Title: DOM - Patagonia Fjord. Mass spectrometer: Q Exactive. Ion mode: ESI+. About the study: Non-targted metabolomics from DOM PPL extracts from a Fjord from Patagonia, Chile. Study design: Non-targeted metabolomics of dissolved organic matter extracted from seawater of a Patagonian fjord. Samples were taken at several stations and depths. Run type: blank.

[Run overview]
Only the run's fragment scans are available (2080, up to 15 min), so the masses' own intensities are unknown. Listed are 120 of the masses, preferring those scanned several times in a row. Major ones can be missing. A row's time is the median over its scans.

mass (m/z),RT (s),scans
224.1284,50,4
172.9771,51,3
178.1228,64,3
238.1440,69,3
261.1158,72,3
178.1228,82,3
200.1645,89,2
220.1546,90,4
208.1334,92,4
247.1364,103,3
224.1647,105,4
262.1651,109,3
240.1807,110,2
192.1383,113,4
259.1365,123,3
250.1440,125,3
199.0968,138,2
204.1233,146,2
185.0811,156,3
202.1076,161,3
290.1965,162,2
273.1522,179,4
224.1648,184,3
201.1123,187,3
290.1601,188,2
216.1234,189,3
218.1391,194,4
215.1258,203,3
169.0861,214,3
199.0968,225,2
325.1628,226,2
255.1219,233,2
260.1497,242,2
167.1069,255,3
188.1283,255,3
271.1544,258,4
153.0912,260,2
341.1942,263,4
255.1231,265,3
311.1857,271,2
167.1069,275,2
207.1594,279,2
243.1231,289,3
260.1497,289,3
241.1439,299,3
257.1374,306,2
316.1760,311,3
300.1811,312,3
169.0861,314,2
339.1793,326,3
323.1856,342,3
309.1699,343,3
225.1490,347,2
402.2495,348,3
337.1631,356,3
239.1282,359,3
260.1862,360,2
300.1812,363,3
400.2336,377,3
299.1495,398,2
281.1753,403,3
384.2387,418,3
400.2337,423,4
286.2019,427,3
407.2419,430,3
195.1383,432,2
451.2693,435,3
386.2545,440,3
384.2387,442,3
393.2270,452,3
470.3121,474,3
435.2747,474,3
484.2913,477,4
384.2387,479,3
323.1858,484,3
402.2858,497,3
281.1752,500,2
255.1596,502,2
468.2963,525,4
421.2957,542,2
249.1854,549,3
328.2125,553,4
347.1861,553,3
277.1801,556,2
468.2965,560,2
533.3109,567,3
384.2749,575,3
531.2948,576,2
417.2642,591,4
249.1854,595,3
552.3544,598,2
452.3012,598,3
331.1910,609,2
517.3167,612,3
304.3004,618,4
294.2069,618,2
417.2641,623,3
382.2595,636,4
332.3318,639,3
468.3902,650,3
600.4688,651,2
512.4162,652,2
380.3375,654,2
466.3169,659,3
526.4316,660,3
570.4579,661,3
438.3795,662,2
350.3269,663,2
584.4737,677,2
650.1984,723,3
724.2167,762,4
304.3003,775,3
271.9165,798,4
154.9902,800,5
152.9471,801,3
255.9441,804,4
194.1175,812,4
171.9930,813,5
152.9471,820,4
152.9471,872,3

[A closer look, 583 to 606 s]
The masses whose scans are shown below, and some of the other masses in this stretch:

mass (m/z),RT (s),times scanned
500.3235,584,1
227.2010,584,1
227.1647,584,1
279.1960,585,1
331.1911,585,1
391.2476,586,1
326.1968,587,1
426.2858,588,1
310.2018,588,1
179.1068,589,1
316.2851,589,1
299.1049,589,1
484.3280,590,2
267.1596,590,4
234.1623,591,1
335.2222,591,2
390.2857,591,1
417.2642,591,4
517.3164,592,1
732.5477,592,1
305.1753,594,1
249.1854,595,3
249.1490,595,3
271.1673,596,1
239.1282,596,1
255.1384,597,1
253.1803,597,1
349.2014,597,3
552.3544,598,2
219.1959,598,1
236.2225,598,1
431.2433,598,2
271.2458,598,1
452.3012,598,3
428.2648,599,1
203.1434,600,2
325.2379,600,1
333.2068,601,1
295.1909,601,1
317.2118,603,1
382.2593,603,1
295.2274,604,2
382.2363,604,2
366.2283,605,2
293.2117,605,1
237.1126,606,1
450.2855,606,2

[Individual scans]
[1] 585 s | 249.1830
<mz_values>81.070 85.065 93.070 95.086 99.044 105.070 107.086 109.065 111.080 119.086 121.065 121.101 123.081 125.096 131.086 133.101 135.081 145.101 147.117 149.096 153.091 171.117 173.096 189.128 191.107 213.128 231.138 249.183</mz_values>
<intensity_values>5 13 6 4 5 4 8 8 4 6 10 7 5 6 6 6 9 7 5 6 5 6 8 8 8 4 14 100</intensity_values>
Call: Best ion formula, uncertain: C14H26NaO2+. A better scan would help confirm this.

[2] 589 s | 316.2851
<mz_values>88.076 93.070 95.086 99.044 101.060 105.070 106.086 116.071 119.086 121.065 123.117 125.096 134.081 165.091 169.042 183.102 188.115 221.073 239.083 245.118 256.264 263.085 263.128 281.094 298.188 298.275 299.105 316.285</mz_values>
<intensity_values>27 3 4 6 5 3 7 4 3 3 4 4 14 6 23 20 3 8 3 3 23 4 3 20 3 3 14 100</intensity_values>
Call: Best ion formula, uncertain: C18H38NO3+.
Peak formulas, by exact mass: 316.285 C18H38NO3+ (precursor) | 298.275 C18H36NO2+ | 256.264 C16H34NO+ | 134.081 C5H12NO3+ | 123.117 C9H15+ | 121.065 C8H9O+ | 119.086 C9H11+ | 116.071 C5H10NO2+ | 106.086 C4H12NO2+ | 105.070 C8H9+ | 101.060 C5H9O2+ | 99.044 C5H7O2+ | 95.086 C7H11+ | 93.070 C7H9+ | 88.076 C4H10NO+

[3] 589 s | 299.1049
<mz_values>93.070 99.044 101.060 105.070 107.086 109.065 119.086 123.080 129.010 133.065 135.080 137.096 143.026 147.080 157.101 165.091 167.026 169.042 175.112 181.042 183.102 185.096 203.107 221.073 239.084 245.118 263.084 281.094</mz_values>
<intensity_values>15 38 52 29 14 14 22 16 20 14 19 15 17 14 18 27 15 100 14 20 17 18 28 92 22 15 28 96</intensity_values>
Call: Best ion formula, uncertain: C15H20ClO4+.
Peak formulas, by exact mass: 281.094 C15H18ClO3+ | 263.084 C15H16ClO2+ | 245.118 C15H17O3+ | 239.084 C13H16ClO2+ | 221.073 C13H14ClO+ | 203.107 C13H15O2+ | 185.096 C13H13O+ | 183.102 C10H15O3+ | 181.042 C10H10ClO+ | 175.112 C12H15O+ | 169.042 C9H10ClO+ | 167.026 C9H8ClO+ | 157.101 C12H13+ | 147.080 C10H11O+ | 143.026 C7H8ClO+ | 137.096 C9H13O+ | 133.065 C9H9O+ | 129.010 C6H6ClO+ | 119.086 C9H11+ | 109.065 C7H9O+ | 107.086 C8H11+ | 105.070 C8H9+ | 101.060 C5H9O2+ | 99.044 C5H7O2+ | 93.070 C7H9+

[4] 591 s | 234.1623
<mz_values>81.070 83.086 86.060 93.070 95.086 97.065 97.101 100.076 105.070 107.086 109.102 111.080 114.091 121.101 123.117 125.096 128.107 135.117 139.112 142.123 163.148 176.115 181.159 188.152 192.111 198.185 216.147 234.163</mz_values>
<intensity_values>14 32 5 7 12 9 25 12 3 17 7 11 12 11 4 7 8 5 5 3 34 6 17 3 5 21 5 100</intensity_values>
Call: Best ion formula, uncertain: C12H25ClNO+.
Peak formulas, by exact mass: 234.163 C12H25ClNO+ (precursor) | 198.185 C12H24NO+ | 142.123 C8H16NO+ | 128.107 C7H14NO+ | 123.117 C9H15+ | 114.091 C6H12NO+ | 111.080 C7H11O+ | 109.102 C8H13+ | 107.086 C8H11+ | 100.076 C5H10NO+ | 97.101 C7H13+ | 97.065 C6H9O+ | 95.086 C7H11+ | 93.070 C7H9+ | 86.060 C4H8NO+ | 83.086 C6H11+ | 81.070 C6H9+

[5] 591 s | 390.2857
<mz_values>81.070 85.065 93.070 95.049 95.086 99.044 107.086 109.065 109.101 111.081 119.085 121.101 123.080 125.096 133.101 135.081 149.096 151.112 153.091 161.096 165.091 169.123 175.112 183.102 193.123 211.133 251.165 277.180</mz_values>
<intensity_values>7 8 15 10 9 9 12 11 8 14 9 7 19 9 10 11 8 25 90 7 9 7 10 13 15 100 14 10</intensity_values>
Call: C20H40NO6+; most likely C20H36O6 as [M+NH4]+. No structure assigned.
Peak formulas, by exact mass: 277.180 C17H25O3+ | 211.133 C12H19O3+ | 193.123 C12H17O2+ | 183.102 C10H15O3+ | 175.112 C12H15O+ | 169.123 C10H17O2+ | 161.096 C11H13O+ | 153.091 C9H13O2+ | 151.112 C10H15O+ | 119.085 C9H11+ | 111.081 C7H11O+ | 109.101 C8H13+ | 109.065 C7H9O+ | 107.086 C8H11+ | 99.044 C5H7O2+ | 95.086 C7H11+ | 95.049 C6H7O+ | 93.070 C7H9+ | 85.065 C5H9O+ | 81.070 C6H9+

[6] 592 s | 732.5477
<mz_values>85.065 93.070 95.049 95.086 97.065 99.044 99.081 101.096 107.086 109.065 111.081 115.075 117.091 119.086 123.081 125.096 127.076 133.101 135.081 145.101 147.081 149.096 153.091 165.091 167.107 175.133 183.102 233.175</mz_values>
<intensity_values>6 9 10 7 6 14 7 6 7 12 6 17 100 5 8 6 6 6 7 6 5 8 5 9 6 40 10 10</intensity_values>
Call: [M+NH4]+ of C36H74O13; best candidate, uncertain: PPG (12), CC(O)COC(C)COC(C)COC(C)COC(C)COC(C)COC(C)COC(C)COC(C)COC(C)COC(C)COC(C)CO. A better scan would help confirm this.
Possible structures for C36H74O13 [M+NH4]+ (probability): PPG (12), CC(O)COC(C)COC(C)COC(C)COC(C)COC(C)COC(C)COC(C)COC(C)COC(C)COC(C)COC(C)CO: 0.65 | OCCCOCCCOCCCOCCCOCCCOCCCOCCCOCCCOCCCOCCCOCCCOCCCO: 0.05 | other: 0.30
Peak formulas, by exact mass: 233.175 C12H25O4+ | 183.102 C10H15O3+ | 175.133 C9H19O3+ | 167.107 C10H15O2+ | 153.091 C9H13O2+ | 147.081 C10H11O+ | 119.086 C9H11+ | 117.091 C6H13O2+ | 115.075 C6H11O2+ | 111.081 C7H11O+ | 109.065 C7H9O+ | 107.086 C8H11+ | 101.096 C6H13O+ | 99.081 C6H11O+ | 99.044 C5H7O2+ | 97.065 C6H9O+ | 95.086 C7H11+ | 95.049 C6H7O+ | 93.070 C7H9+ | 85.065 C5H9O+

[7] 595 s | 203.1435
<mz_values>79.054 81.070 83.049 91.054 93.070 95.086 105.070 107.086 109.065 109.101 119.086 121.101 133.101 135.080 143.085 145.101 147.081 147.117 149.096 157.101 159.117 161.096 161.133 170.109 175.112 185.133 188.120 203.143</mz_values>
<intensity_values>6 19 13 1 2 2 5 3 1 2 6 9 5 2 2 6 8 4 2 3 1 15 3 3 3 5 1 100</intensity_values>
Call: Ion formula C14H19O+; adduct and structure open.
Peak formulas, by exact mass: 203.143 C14H19O+ (precursor) | 185.133 C14H17+ | 175.112 C12H15O+ | 170.109 C13H14+• | 161.133 C12H17+ | 161.096 C11H13O+ | 159.117 C12H15+ | 157.101 C12H13+ | 147.117 C11H15+ | 147.081 C10H11O+ | 143.085 C11H11+ | 119.086 C9H11+ | 109.101 C8H13+ | 109.065 C7H9O+ | 107.086 C8H11+ | 105.070 C8H9+ | 95.086 C7H11+ | 93.070 C7H9+ | 91.054 C7H7+ | 83.049 C5H7O+ | 81.070 C6H9+ | 79.054 C6H7+

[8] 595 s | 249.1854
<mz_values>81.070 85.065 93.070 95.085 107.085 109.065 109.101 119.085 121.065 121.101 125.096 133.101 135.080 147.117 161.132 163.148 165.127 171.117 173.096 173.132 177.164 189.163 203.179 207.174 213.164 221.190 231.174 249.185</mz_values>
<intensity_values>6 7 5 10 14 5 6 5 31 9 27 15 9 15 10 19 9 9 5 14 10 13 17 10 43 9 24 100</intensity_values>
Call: Ion formula C16H25O2+; adduct and structure open.
Peak formulas, by exact mass: 249.185 C16H25O2+ (precursor) | 231.174 C16H23O+ | 221.190 C15H25O+ | 213.164 C16H21+ | 207.174 C14H23O+ | 203.179 C15H23+ | 189.163 C14H21+ | 177.164 C13H21+ | 173.132 C13H17+ | 171.117 C13H15+ | 165.127 C11H17O+ | 163.148 C12H19+ | 161.132 C12H17+ | 147.117 C11H15+ | 121.065 C8H9O+ | 119.085 C9H11+ | 109.101 C8H13+ | 109.065 C7H9O+ | 107.085 C8H11+ | 95.085 C7H11+ | 93.070 C7H9+ | 85.065 C5H9O+ | 81.070 C6H9+

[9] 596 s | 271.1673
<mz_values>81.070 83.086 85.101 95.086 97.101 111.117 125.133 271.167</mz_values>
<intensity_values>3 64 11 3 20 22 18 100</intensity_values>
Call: Best ion formula, uncertain: C16H24NaO2+. Possibly formed in the source.
Peak formulas, by exact mass: 271.167 C16H24NaO2+ (precursor) | 125.133 C9H17+ | 111.117 C8H15+ | 97.101 C7H13+ | 95.086 C7H11+ | 85.101 C6H13+ | 83.086 C6H11+ | 81.070 C6H9+

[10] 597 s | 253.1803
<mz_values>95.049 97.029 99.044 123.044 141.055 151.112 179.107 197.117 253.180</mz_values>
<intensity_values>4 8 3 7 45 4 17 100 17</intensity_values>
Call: C15H25O3+; most likely C15H24O3 as [M+H]+. No structure assigned.
Possible structures for C15H24O3 [M+H]+ (probability): 5,7-ditert-butyl-8-oxabicyclo[3.2.1]octane-3,6-dione, CC(C)(C)C1C(=O)C2(C(C)(C)C)CC(=O)CC1O2: 0.09 | CC(C)(C)CC(=O)C=CC=CC(=O)OC(C)(C)C (in silico): 0.04 | other: 0.87
Peak formulas, by exact mass: 253.180 C15H25O3+ (precursor) | 197.117 C11H17O3+ | 179.107 C11H15O2+ | 141.055 C7H9O3+ | 123.044 C7H7O2+ | 97.029 C5H5O2+

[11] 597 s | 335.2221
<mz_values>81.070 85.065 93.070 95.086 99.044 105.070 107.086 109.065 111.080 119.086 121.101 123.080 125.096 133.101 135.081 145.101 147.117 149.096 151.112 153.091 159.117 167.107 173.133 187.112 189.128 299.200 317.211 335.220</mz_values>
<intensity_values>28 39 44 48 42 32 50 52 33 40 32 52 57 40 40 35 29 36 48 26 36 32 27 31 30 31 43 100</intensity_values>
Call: Ion formula C20H31O4+; adduct and structure open.
Peak formulas, by exact mass: 335.220 C20H31O4+ (precursor) | 317.211 C20H29O3+ | 299.200 C20H27O2+ | 189.128 C13H17O+ | 187.112 C13H15O+ | 173.133 C13H17+ | 167.107 C10H15O2+ | 159.117 C12H15+ | 153.091 C9H13O2+ | 151.112 C10H15O+ | 147.117 C11H15+ | 119.086 C9H11+ | 111.080 C7H11O+ | 109.065 C7H9O+ | 107.086 C8H11+ | 105.070 C8H9+ | 99.044 C5H7O2+ | 95.086 C7H11+ | 93.070 C7H9+ | 85.065 C5H9O+ | 81.070 C6H9+

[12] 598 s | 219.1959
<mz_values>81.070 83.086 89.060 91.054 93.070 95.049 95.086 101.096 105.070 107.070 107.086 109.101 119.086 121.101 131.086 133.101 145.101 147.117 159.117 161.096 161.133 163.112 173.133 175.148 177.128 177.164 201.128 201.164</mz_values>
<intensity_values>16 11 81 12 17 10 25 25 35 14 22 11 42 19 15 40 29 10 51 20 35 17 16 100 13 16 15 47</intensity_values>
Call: C12H27O3+; most likely C12H26O3 as [M+H]+. No structure assigned.

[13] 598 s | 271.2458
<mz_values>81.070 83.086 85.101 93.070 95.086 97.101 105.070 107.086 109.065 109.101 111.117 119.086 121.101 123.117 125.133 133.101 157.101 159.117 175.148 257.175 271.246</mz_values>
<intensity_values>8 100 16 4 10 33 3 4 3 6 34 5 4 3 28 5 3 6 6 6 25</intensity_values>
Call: C17H35S+; most likely C17H34S as [M+H]+. No structure assigned.
Peak formulas, by exact mass: 271.246 C17H35S+ (precursor) | 125.133 C9H17+ | 111.117 C8H15+ | 109.101 C8H13+ | 97.101 C7H13+ | 95.086 C7H11+ | 85.101 C6H13+ | 83.086 C6H11+ | 81.070 C6H9+

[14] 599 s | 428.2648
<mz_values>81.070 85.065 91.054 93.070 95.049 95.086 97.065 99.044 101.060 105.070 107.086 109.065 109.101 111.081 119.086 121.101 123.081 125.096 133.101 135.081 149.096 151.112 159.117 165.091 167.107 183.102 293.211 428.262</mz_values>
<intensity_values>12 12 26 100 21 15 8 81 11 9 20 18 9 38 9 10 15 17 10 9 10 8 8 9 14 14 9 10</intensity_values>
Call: C22H38NO7+; most likely C22H34O7 as [M+NH4]+. No structure assigned.
Peak formulas, by exact mass: 428.262 C22H38NO7+ (precursor) | 293.211 C18H29O3+ | 183.102 C10H15O3+ | 167.107 C10H15O2+ | 159.117 C12H15+ | 151.112 C10H15O+ | 119.086 C9H11+ | 111.081 C7H11O+ | 109.101 C8H13+ | 109.065 C7H9O+ | 107.086 C8H11+ | 105.070 C8H9+ | 101.060 C5H9O2+ | 99.044 C5H7O2+ | 97.065 C6H9O+ | 95.086 C7H11+ | 95.049 C6H7O+ | 93.070 C7H9+ | 91.054 C7H7+ | 85.065 C5H9O+ | 81.070 C6H9+

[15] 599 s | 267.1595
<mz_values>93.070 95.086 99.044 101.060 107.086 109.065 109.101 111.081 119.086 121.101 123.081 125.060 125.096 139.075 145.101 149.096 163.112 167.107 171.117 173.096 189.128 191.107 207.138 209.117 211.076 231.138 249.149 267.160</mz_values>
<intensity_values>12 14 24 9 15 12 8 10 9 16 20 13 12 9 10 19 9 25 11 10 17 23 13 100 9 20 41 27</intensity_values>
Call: Ion formula C15H23O4+; adduct and structure open.
Peak formulas, by exact mass: 267.160 C15H23O4+ (precursor) | 249.149 C15H21O3+ | 231.138 C15H19O2+ | 209.117 C12H17O3+ | 207.138 C13H19O2+ | 191.107 C12H15O2+ | 189.128 C13H17O+ | 173.096 C12H13O+ | 171.117 C13H15+ | 167.107 C10H15O2+ | 163.112 C11H15O+ | 139.075 C8H11O2+ | 125.060 C7H9O2+ | 119.086 C9H11+ | 111.081 C7H11O+ | 109.101 C8H13+ | 109.065 C7H9O+ | 107.086 C8H11+ | 101.060 C5H9O2+ | 99.044 C5H7O2+ | 95.086 C7H11+ | 93.070 C7H9+

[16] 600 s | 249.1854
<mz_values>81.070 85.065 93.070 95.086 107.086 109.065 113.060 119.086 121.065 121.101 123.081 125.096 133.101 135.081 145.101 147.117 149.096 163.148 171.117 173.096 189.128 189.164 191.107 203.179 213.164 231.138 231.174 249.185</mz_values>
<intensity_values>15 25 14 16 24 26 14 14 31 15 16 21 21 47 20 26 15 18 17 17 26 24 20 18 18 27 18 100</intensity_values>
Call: Ion formula C16H25O2+; adduct and structure open.
Peak formulas, by exact mass: 249.185 C16H25O2+ (precursor) | 231.174 C16H23O+ | 213.164 C16H21+ | 203.179 C15H23+ | 191.107 C12H15O2+ | 189.164 C14H21+ | 189.128 C13H17O+ | 171.117 C13H15+ | 163.148 C12H19+ | 147.117 C11H15+ | 121.065 C8H9O+ | 119.086 C9H11+ | 113.060 C6H9O2+ | 109.065 C7H9O+ | 107.086 C8H11+ | 95.086 C7H11+ | 93.070 C7H9+ | 85.065 C5H9O+ | 81.070 C6H9+

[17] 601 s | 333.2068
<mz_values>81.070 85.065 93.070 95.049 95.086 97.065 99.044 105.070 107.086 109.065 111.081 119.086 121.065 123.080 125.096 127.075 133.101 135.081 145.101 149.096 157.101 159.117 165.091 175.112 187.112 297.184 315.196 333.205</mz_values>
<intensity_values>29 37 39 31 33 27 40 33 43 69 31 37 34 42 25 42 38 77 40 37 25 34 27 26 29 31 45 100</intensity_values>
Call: Ion formula C20H29O4+; adduct and structure open.
Peak formulas, by exact mass: 333.205 C20H29O4+ (precursor) | 315.196 C20H27O3+ | 297.184 C20H25O2+ | 187.112 C13H15O+ | 175.112 C12H15O+ | 159.117 C12H15+ | 157.101 C12H13+ | 121.065 C8H9O+ | 119.086 C9H11+ | 111.081 C7H11O+ | 109.065 C7H9O+ | 107.086 C8H11+ | 105.070 C8H9+ | 99.044 C5H7O2+ | 97.065 C6H9O+ | 95.086 C7H11+ | 95.049 C6H7O+ | 93.070 C7H9+ | 85.065 C5H9O+ | 81.070 C6H9+

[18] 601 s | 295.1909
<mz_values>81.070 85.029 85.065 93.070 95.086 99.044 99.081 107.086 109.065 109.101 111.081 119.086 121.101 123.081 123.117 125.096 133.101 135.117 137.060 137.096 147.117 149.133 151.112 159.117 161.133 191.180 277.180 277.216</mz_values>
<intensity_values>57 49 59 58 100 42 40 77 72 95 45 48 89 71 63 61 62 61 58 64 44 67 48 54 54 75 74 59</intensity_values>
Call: Ion formula C17H27O4+; adduct and structure open.
Peak formulas, by exact mass: 277.180 C17H25O3+ | 191.180 C14H23+ | 161.133 C12H17+ | 159.117 C12H15+ | 151.112 C10H15O+ | 149.133 C11H17+ | 147.117 C11H15+ | 137.096 C9H13O+ | 137.060 C8H9O2+ | 135.117 C10H15+ | 123.117 C9H15+ | 119.086 C9H11+ | 111.081 C7H11O+ | 109.101 C8H13+ | 109.065 C7H9O+ | 107.086 C8H11+ | 99.081 C6H11O+ | 99.044 C5H7O2+ | 95.086 C7H11+ | 93.070 C7H9+ | 85.065 C5H9O+ | 85.029 C4H5O2+ | 81.070 C6H9+

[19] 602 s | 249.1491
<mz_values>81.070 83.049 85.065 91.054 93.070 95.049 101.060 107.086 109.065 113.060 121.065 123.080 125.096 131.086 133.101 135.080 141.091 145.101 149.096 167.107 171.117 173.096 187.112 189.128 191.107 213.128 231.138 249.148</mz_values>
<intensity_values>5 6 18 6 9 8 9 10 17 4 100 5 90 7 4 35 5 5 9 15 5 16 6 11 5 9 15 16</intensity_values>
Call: Ion formula C15H21O3+; adduct and structure open.
Peak formulas, by exact mass: 249.148 C15H21O3+ (precursor) | 231.138 C15H19O2+ | 213.128 C15H17O+ | 191.107 C12H15O2+ | 189.128 C13H17O+ | 187.112 C13H15O+ | 173.096 C12H13O+ | 171.117 C13H15+ | 167.107 C10H15O2+ | 141.091 C8H13O2+ | 131.086 C10H11+ | 121.065 C8H9O+ | 113.060 C6H9O2+ | 109.065 C7H9O+ | 107.086 C8H11+ | 101.060 C5H9O2+ | 95.049 C6H7O+ | 93.070 C7H9+ | 91.054 C7H7+ | 85.065 C5H9O+ | 83.049 C5H7O+ | 81.070 C6H9+

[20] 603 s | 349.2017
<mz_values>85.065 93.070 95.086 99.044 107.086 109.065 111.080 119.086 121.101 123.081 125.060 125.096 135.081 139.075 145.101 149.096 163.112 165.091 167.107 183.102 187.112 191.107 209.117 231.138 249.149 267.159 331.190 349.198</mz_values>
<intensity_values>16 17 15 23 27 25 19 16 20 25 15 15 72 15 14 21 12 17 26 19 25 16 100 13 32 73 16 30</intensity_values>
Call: Ion formula C20H29O5+; adduct and structure open.
Peak formulas, by exact mass: 349.198 C20H29O5+ (precursor) | 331.190 C20H27O4+ | 267.159 C15H23O4+ | 249.149 C15H21O3+ | 231.138 C15H19O2+ | 209.117 C12H17O3+ | 191.107 C12H15O2+ | 187.112 C13H15O+ | 183.102 C10H15O3+ | 167.107 C10H15O2+ | 163.112 C11H15O+ | 139.075 C8H11O2+ | 125.060 C7H9O2+ | 119.086 C9H11+ | 111.080 C7H11O+ | 109.065 C7H9O+ | 107.086 C8H11+ | 99.044 C5H7O2+ | 95.086 C7H11+ | 93.070 C7H9+ | 85.065 C5H9O+

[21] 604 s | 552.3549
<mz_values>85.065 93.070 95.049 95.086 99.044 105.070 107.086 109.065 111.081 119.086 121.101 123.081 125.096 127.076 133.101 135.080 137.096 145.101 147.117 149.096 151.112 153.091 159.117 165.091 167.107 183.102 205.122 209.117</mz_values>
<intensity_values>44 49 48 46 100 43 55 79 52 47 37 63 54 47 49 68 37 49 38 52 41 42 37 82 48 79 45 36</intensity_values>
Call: C30H50NO8+; most likely C30H46O8 as [M+NH4]+. No structure assigned.
Peak formulas, by exact mass: 209.117 C12H17O3+ | 205.122 C13H17O2+ | 183.102 C10H15O3+ | 167.107 C10H15O2+ | 159.117 C12H15+ | 153.091 C9H13O2+ | 151.112 C10H15O+ | 147.117 C11H15+ | 137.096 C9H13O+ | 119.086 C9H11+ | 111.081 C7H11O+ | 109.065 C7H9O+ | 107.086 C8H11+ | 105.070 C8H9+ | 99.044 C5H7O2+ | 95.086 C7H11+ | 95.049 C6H7O+ | 93.070 C7H9+ | 85.065 C5H9O+

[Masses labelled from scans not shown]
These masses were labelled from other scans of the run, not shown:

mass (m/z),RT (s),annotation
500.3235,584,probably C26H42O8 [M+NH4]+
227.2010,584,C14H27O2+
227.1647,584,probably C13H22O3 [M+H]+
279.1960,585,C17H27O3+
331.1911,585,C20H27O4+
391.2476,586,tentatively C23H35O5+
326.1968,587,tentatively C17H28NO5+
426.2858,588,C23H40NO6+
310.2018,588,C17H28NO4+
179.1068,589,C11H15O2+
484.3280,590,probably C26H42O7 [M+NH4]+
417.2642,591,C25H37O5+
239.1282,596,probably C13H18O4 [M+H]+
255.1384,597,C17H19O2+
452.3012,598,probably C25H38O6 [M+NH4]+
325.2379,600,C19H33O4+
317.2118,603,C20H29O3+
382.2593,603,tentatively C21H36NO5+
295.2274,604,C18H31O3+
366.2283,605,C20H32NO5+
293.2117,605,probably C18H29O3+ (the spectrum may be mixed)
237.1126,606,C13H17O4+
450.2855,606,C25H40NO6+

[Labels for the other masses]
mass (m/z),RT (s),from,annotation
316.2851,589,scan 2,tentatively C18H38NO3+
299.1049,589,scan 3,tentatively C15H20ClO4+
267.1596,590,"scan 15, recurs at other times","C15H23O4+ (perhaps background, or a peak's tail)"
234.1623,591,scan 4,tentatively C12H25ClNO+
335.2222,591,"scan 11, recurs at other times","C20H31O4+ (perhaps background, or a peak's tail)"
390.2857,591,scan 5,probably C20H36O6 [M+NH4]+
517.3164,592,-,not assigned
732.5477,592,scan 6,"tentatively PPG (12), C36H74O13 [M+NH4]+, usually a lab contaminant"
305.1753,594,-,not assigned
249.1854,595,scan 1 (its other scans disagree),tentatively C14H26NaO2+
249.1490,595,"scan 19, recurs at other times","C15H21O3+ (perhaps background, or a peak's tail)"
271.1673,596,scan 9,tentatively C16H24NaO2+
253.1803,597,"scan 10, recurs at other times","probably C15H24O3 [M+H]+ (perhaps background, or a peak's tail)"
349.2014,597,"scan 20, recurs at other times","C20H29O5+ (perhaps background, or a peak's tail)"
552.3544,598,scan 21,probably C30H46O8 [M+NH4]+
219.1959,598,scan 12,probably C12H26O3 [M+H]+
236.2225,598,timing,probably [M+NH4]+ of the molecule that gives 219.1959 (C12H26O3)
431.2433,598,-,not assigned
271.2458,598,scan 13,probably C17H34S [M+H]+
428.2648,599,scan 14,probably C22H34O7 [M+NH4]+
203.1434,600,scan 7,C14H19O+
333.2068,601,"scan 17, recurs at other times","C20H29O4+ (perhaps background, or a peak's tail)"
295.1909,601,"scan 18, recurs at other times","C17H27O4+ (perhaps background, or a peak's tail)"
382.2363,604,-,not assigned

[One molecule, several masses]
- At 598 s, 2 masses probably come from one molecule, C12H26O3: 219.1959 [M+H]+ and 236.2225 [M+NH4]+.